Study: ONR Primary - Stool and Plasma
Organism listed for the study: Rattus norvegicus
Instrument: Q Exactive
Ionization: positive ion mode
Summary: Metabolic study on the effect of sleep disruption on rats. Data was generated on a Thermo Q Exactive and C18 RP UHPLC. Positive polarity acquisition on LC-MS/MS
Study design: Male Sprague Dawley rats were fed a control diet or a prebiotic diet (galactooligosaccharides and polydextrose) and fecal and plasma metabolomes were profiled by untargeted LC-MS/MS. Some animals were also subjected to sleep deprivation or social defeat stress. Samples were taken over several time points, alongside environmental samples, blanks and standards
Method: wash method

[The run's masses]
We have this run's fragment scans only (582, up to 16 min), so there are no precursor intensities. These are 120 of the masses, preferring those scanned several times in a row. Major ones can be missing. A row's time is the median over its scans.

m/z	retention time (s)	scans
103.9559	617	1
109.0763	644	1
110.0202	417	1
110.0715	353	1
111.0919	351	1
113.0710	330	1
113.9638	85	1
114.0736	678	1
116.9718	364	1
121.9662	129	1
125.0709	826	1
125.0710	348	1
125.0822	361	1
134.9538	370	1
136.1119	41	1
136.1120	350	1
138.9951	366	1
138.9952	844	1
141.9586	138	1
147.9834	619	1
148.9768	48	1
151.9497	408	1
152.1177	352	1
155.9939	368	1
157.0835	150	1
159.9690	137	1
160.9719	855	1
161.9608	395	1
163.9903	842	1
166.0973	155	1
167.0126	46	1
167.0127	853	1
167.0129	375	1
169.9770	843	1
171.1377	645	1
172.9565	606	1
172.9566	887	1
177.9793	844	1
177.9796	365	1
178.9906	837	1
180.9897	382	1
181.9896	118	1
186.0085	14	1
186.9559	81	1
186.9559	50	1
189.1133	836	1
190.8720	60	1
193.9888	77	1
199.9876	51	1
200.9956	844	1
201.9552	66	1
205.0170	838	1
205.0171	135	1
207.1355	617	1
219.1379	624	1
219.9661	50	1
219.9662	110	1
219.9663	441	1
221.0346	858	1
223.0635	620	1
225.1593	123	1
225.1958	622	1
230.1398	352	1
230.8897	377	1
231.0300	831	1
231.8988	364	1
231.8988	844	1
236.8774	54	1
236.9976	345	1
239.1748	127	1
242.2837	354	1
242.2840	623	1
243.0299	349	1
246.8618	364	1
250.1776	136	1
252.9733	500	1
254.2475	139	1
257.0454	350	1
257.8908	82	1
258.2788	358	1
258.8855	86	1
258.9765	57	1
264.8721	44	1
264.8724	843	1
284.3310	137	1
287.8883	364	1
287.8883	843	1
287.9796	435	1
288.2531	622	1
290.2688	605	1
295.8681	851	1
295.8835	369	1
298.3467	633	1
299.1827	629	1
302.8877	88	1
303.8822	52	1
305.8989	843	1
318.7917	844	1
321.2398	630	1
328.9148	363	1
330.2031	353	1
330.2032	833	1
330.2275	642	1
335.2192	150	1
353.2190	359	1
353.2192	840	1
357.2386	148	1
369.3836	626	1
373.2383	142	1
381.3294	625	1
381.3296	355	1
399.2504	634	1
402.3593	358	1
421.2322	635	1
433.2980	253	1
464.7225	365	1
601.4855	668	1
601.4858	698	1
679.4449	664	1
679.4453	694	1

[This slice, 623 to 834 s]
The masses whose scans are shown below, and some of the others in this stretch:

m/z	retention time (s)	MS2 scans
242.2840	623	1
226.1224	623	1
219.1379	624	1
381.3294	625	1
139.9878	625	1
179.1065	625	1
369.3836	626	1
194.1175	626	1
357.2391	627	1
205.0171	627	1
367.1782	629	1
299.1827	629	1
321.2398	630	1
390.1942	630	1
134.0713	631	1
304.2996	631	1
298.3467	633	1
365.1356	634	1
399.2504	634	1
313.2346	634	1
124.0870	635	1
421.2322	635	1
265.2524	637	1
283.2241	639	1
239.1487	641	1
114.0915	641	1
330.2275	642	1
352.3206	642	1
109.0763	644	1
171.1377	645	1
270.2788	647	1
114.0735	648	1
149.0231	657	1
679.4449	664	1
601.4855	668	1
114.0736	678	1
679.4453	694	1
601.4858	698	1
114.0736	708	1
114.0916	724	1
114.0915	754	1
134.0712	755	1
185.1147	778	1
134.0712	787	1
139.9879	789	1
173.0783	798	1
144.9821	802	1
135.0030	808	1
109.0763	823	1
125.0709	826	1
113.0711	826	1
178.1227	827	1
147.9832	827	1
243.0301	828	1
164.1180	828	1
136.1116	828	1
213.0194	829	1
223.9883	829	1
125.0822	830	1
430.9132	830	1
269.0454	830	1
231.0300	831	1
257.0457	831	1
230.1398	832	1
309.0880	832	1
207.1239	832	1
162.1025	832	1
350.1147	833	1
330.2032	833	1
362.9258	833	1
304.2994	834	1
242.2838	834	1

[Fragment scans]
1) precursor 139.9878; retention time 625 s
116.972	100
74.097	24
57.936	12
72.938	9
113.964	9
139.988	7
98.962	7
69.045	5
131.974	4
Likely inorganic or metal-containing ion.

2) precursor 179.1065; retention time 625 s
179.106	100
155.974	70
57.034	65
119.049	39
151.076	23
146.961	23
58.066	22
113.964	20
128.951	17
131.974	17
C11H15O2+; most likely C11H14O2 as [M+H]+. No structure assigned.

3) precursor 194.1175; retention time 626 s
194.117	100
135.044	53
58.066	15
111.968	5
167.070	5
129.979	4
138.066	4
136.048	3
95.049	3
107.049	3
[M]+ of C11H16NO2; a weak lead is (4-carboxyphenyl)methyl-trimethylazanium, C[N+](C)(C)Cc1ccc(C(=O)O)cc1 or something close to it.
Chance of each structure for C11H16NO2 [M]+:
  (4-carboxyphenyl)methyl-trimethylazanium, C[N+](C)(C)Cc1ccc(C(=O)O)cc1 34%
  (3-carboxyphenyl)methyl-trimethylazanium, C[N+](C)(C)Cc1cccc(C(=O)O)c1 6%
  something else 60%
Annotated peaks:
  194.117 precursor
  135.044 C8H7O2+ loss of C3H9N
  107.049 C7H7O+ loss of C4H9NO
  95.049 C6H7O+ loss of C5H9NO
  58.066 C3H8N+ loss of C8H8O2

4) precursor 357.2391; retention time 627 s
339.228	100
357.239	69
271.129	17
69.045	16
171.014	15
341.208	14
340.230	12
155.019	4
Ranked ion formulas (unconfirmed): C18H33N2O5+, score 0.41. Mass differences fit H2O to 339.228.

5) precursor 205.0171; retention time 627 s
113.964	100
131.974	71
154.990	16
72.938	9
Likely inorganic or metal-containing ion.

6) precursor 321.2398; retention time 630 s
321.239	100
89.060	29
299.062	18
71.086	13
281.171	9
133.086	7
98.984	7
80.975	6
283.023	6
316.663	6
Tentative composition C18H34NaO3+. This ion alone may not settle the call.

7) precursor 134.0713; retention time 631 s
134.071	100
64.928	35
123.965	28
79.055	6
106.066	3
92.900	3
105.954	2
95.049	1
Ion formula C7H8N3+; adduct and structure open.

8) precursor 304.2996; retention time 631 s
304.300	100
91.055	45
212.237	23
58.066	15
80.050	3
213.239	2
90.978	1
Benzododecinium, CCCCCCCCCCCC[N+](C)(C)Cc1ccccc1 or a close isomer (C21H38N, [M]+).
Chance of each structure for C21H38N [M]+:
  Benzododecinium, CCCCCCCCCCCC[N+](C)(C)Cc1ccccc1 48%
  something else 52%
Annotated peaks:
  304.300 precursor
  212.237 C14H30N+ loss of C7H8
  91.055 C7H7+
  80.050 C5H6N+
  58.066 C3H8N+

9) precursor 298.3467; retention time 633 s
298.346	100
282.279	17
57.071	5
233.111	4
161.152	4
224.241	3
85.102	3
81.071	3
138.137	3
Tentative composition C20H44N+.

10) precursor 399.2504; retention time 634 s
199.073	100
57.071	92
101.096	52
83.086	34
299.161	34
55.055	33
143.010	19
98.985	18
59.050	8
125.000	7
Tri(butoxyethyl)phosphate, CCCCOCCOP(=O)(OCCOCCCC)OCCOCCCC or a close isomer (C18H39O7P, [M+H]+).
Chance of each structure for C18H39O7P [M+H]+:
  Tri(butoxyethyl)phosphate, CCCCOCCOP(=O)(OCCOCCCC)OCCOCCCC 48%
  something else 52%
Annotated peaks:
  299.161 C12H28O6P+ loss of C6H12O
  199.073 C6H16O5P+
  143.010 C2H8O5P+
  125.000 C2H6O4P+
  101.096 C6H13O+
  98.985 H4O4P+
  83.086 C6H11+
  59.050 C3H7O+
  57.071 C4H9+
  55.055 C4H7+

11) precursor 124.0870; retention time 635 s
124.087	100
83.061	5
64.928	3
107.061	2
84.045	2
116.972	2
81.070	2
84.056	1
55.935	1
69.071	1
Ion formula C6H10N3+; adduct and structure open.

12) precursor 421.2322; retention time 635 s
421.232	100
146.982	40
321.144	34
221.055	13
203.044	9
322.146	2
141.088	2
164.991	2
Elutes with scan 10, and the two masses fit one molecule, C18H39O7P, as [M+H]+ there and [M+Na]+ here. The ion is then C18H39NaO7P+.
Annotated peaks:
  421.232 precursor
  321.144 C12H27NaO6P+ loss of C6H12O
  221.055 C6H15NaO5P+
  203.044 C6H13NaO4P+
  146.982 C2H5NaO4P+
  141.088 C6H14NaO2+

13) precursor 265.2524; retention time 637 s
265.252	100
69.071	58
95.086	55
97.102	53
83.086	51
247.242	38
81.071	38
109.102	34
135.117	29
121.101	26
C18H34O2, seen as [M+H-H2O]+: FA 18:1. The chain is known only by its carbons and double bonds.
Annotated peaks:
  265.252 precursor
  247.242 C18H31+ loss of H2O
  135.117 C10H15+ loss of C8H18O
  121.101 C9H13+ loss of C9H20O
  109.102 C8H13+ loss of C10H20O
  97.102 C7H13+ loss of C11H20O
  95.086 C7H11+ loss of C11H22O
  83.086 C6H11+ loss of C12H22O
  81.071 C6H9+ loss of C12H24O
  69.071 C5H9+ loss of C13H24O

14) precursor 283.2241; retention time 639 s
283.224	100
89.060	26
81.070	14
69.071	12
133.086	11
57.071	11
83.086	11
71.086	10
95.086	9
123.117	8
Ranked ion formulas (unconfirmed): C15H32NaO3+, score 0.12.

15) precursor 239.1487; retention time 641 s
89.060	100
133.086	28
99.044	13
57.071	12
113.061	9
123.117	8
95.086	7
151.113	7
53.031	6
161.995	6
Likely pentaethylene glycol, OCCOCCOCCOCCOCCO (C10H22O6, [M+H]+).
Chance of each structure for C10H22O6 [M+H]+:
  pentaethylene glycol, OCCOCCOCCOCCOCCO 77%
  something else 23%
Annotated peaks:
  133.086 C6H13O3+ loss of C4H10O3
  123.117 C9H15+
  113.061 C6H9O2+
  99.044 C5H7O2+
  95.086 C7H11+
  89.060 C4H9O2+ loss of C6H14O4
  57.071 C4H9+ loss of C6H14O6

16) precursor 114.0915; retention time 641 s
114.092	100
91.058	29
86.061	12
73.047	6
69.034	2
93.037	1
Ion formula C6H12NO+; adduct and structure open. A better scan would help confirm this.

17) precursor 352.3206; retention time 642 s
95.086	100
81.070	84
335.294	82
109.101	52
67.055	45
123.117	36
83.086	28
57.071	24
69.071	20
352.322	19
C22H42NO2+; most likely C22H38O2 as [M+NH4]+. No structure assigned.
Annotated peaks:
  352.322 precursor
  335.294 C22H39O2+ loss of NH3
  123.117 C9H15+
  109.101 C8H13+
  95.086 C7H11+
  83.086 C6H11+
  81.070 C6H9+
  69.071 C5H9+
  67.055 C5H7+
  57.071 C4H9+

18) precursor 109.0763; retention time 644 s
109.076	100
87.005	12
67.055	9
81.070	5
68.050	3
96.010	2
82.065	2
C6H9N2+; most likely C6H8N2 as [M+H]+. No structure assigned.

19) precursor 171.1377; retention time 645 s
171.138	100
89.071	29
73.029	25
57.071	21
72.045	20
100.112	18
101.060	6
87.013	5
C10H19O2+; most likely C10H18O2 as [M+H]+. No structure assigned.

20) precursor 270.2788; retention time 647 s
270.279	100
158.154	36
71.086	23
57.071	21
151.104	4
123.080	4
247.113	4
C17H36NO+; most likely C17H35NO as [M+H]+. No structure assigned.
Chance of each structure for C17H35NO [M+H]+:
  N,N-bis(2-ethylhexyl)formamide, CCCCC(CC)CN(C=O)CC(CC)CCCC 16%
  N,N-dioctylformamide, CCCCCCCCN(C=O)CCCCCCCC 6%
  N-octylnonanamide, CCCCCCCCNC(=O)CCCCCCCC 4%
  something else 74%
Annotated peaks:
  270.279 precursor
  158.154 C9H20NO+ loss of C8H16
  71.086 C5H11+ loss of C12H25NO
  57.071 C4H9+

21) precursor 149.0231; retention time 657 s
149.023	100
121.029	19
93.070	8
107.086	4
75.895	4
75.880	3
Ion formula C8H5O3+; adduct and structure open.
Annotated peaks:
  149.023 precursor
  121.029 C7H5O2+ loss of CO

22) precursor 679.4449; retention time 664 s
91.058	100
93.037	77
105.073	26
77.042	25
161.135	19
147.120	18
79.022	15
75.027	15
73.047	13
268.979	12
Unassigned.

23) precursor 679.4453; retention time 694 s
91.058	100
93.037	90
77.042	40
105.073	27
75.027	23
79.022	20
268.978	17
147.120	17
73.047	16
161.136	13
No confident match or formula.

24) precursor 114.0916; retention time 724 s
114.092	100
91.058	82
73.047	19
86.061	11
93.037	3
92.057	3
Tentative composition C6H12NO+. This spectrum alone may not be enough to confirm it.

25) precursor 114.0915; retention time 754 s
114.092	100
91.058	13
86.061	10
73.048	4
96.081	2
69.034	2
Mass differences fit H2O to 96.081, C2H4 to 86.061, C2H7N to 69.034.

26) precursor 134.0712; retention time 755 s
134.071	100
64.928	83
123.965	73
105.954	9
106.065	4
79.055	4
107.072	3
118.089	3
Ion formula C7H8N3+; adduct and structure open. Some main peaks are unassigned, so the spectrum may be mixed.

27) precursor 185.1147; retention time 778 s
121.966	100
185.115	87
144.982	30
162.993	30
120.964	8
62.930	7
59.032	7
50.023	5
Likely inorganic or metal-containing ion.

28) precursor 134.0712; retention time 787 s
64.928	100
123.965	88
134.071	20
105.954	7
Ion formula C7H8N3+; adduct and structure open. Some main peaks are unassigned, so the spectrum may be mixed.

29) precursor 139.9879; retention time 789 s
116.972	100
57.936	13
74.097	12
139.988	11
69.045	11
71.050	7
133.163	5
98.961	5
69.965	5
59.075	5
No annotation.

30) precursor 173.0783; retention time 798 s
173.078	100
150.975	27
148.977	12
Likely inorganic or metal-containing ion.

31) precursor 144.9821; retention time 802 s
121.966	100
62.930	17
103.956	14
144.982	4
Likely inorganic or metal-containing ion.

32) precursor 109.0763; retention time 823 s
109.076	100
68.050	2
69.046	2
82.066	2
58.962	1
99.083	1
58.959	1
Ion formula C6H9N2+; adduct and structure open.
Annotated peaks:
  109.076 precursor
  82.066 C5H8N+ loss of HCN
  69.046 C3H5N2+ loss of C3H4
  68.050 C4H6N+ loss of C2H3N

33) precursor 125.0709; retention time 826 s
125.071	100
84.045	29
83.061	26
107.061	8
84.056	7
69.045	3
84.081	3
Ion formula C6H9N2O+; adduct and structure open.
Annotated peaks:
  125.071 precursor
  107.061 C6H7N2+ loss of H2O
  84.045 C4H6NO+ loss of C2H3N
  83.061 C4H7N2+ loss of C2H2O
  69.045 C3H5N2+ loss of C3H4O

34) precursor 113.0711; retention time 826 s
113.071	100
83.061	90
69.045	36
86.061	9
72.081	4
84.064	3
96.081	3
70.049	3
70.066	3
Ion formula C5H9N2O+; adduct and structure open.
Annotated peaks:
  113.071 precursor
  86.061 C4H8NO+ loss of HCN
  83.061 C4H7N2+ loss of CH2O
  69.045 C3H5N2+ loss of C2H4O

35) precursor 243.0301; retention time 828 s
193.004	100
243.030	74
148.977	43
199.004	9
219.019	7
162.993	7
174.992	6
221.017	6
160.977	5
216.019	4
Likely metal adduct ion.

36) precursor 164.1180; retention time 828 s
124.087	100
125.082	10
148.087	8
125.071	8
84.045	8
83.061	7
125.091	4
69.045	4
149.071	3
C9H14N3+; most likely C9H13N3 as [M+H]+. No structure assigned.
Chance of each structure for C9H13N3 [M+H]+:
  C=C(C)Nc1nc(C)cc(C)n1 (in silico) 13%
  something else 87%
Annotated peaks:
  148.087 C8H10N3+ loss of CH4
  124.087 C6H10N3+ loss of C3H4
  83.061 C4H7N2+ loss of C5H7N

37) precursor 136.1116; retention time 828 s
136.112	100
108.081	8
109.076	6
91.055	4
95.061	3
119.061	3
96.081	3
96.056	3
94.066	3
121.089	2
Ion formula C9H14N+; adduct and structure open.

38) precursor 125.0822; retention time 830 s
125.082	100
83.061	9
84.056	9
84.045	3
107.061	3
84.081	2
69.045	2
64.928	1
Ion formula C5H9N4+; adduct and structure open.
Annotated peaks:
  125.082 precursor
  84.056 C3H6N3+ loss of C2H3N
  83.061 C4H7N2+ loss of CH2N2
  69.045 C3H5N2+ loss of C2H4N2

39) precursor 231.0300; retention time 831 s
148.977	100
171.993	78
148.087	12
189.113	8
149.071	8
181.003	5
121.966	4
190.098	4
Probably not a sample metabolite as such: iron adduct ion, FeC6H13N3O3+.

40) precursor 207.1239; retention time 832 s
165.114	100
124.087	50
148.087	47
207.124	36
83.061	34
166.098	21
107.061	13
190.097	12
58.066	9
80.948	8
Ion formula C10H15N4O+; adduct and structure open.
Annotated peaks:
  207.124 precursor
  190.097 C10H12N3O+ loss of NH3
  166.098 C8H12N3O+ loss of C2H3N
  165.114 C8H13N4+ loss of C2H2O
  148.087 C8H10N3+ loss of C2H5NO
  124.087 C6H10N3+ loss of C4H5NO
  107.061 C6H7N2+ loss of C4H8N2O
  83.061 C4H7N2+ loss of C6H8N2O
  58.066 C3H8N+ loss of C7H7N3O

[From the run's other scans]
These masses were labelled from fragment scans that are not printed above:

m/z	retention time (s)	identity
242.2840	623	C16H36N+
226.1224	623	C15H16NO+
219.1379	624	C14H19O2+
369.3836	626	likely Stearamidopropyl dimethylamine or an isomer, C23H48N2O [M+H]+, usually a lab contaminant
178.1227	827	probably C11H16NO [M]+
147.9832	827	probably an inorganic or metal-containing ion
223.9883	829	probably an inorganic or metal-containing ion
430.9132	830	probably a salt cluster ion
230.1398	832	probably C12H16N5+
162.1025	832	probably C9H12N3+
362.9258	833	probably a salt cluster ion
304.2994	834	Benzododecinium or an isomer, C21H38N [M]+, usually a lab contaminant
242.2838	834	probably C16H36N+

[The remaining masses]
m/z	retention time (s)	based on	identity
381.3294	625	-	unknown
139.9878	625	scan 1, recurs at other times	probably an inorganic or metal-containing ion (perhaps background, or a peak's tail)
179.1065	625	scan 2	probably C11H14O2 [M+H]+
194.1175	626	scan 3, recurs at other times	tentatively (4-carboxyphenyl)methyl-trimethylazanium or an isomer, C11H16NO2 [M]+, usually a lab contaminant (perhaps background, or a peak's tail)
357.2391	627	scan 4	unknown
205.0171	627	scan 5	probably an inorganic or metal-containing ion
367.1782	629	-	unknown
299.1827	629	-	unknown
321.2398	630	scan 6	tentatively C18H34NaO3+
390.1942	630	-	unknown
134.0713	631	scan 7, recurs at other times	probably C7H8N3+ (perhaps background, or a peak's tail)
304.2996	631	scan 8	Benzododecinium or an isomer, C21H38N [M]+, usually a lab contaminant
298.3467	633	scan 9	tentatively C20H44N+
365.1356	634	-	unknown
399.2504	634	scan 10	Tri(butoxyethyl)phosphate or an isomer, C18H39O7P [M+H]+, usually a lab contaminant
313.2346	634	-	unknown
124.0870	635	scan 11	probably C6H10N3+
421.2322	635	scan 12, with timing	probably [M+Na]+ of the molecule that gives 399.2504 (Tri(butoxyethyl)phosphate or an isomer), usually a lab contaminant
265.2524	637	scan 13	putatively FA 18:1, C18H34O2 [M+H-H2O]+
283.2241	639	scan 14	unknown
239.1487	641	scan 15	likely pentaethylene glycol, C10H22O6 [M+H]+, usually a lab contaminant
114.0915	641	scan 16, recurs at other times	probably C6H12NO+ (perhaps background, or a peak's tail)
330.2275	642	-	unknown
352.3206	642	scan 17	probably C22H38O2 [M+NH4]+
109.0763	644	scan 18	probably C6H8N2 [M+H]+
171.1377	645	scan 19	probably C10H18O2 [M+H]+
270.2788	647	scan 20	probably C17H35NO [M+H]+
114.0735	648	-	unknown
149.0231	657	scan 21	C8H5O3+
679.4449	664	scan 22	unknown
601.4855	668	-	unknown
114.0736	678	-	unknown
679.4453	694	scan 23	unknown
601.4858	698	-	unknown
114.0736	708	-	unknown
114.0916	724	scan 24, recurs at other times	tentatively C6H12NO+ (perhaps background, or a peak's tail)
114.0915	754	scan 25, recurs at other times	unknown (perhaps background, or a peak's tail)
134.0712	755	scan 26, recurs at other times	probably C7H8N3+ (the spectrum may be mixed) (perhaps background, or a peak's tail)
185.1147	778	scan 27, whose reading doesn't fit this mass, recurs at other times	unknown (perhaps background, or a peak's tail)
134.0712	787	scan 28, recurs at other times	probably C7H8N3+ (the spectrum may be mixed) (perhaps background, or a peak's tail)
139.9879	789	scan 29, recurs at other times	unknown (perhaps background, or a peak's tail)
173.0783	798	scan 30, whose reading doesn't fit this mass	unknown
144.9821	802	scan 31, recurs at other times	probably an inorganic or metal-containing ion (perhaps background, or a peak's tail)
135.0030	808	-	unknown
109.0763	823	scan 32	C6H9N2+
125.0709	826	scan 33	C6H9N2O+
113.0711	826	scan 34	C5H9N2O+
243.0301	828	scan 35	probably a metal adduct ion
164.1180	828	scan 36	probably C9H13N3 [M+H]+
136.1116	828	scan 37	probably C9H14N+
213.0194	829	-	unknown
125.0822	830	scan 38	C5H9N4+
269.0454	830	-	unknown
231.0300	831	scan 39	probably an iron adduct ion
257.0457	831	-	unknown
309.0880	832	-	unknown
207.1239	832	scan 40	C10H15N4O+
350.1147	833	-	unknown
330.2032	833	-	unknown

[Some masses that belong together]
- At 634 s, 2 masses probably come from one molecule, Tri(butoxyethyl)phosphate or an isomer (C18H39O7P), usually a lab contaminant: 399.2504 [M+H]+ and 421.2322 [M+Na]+.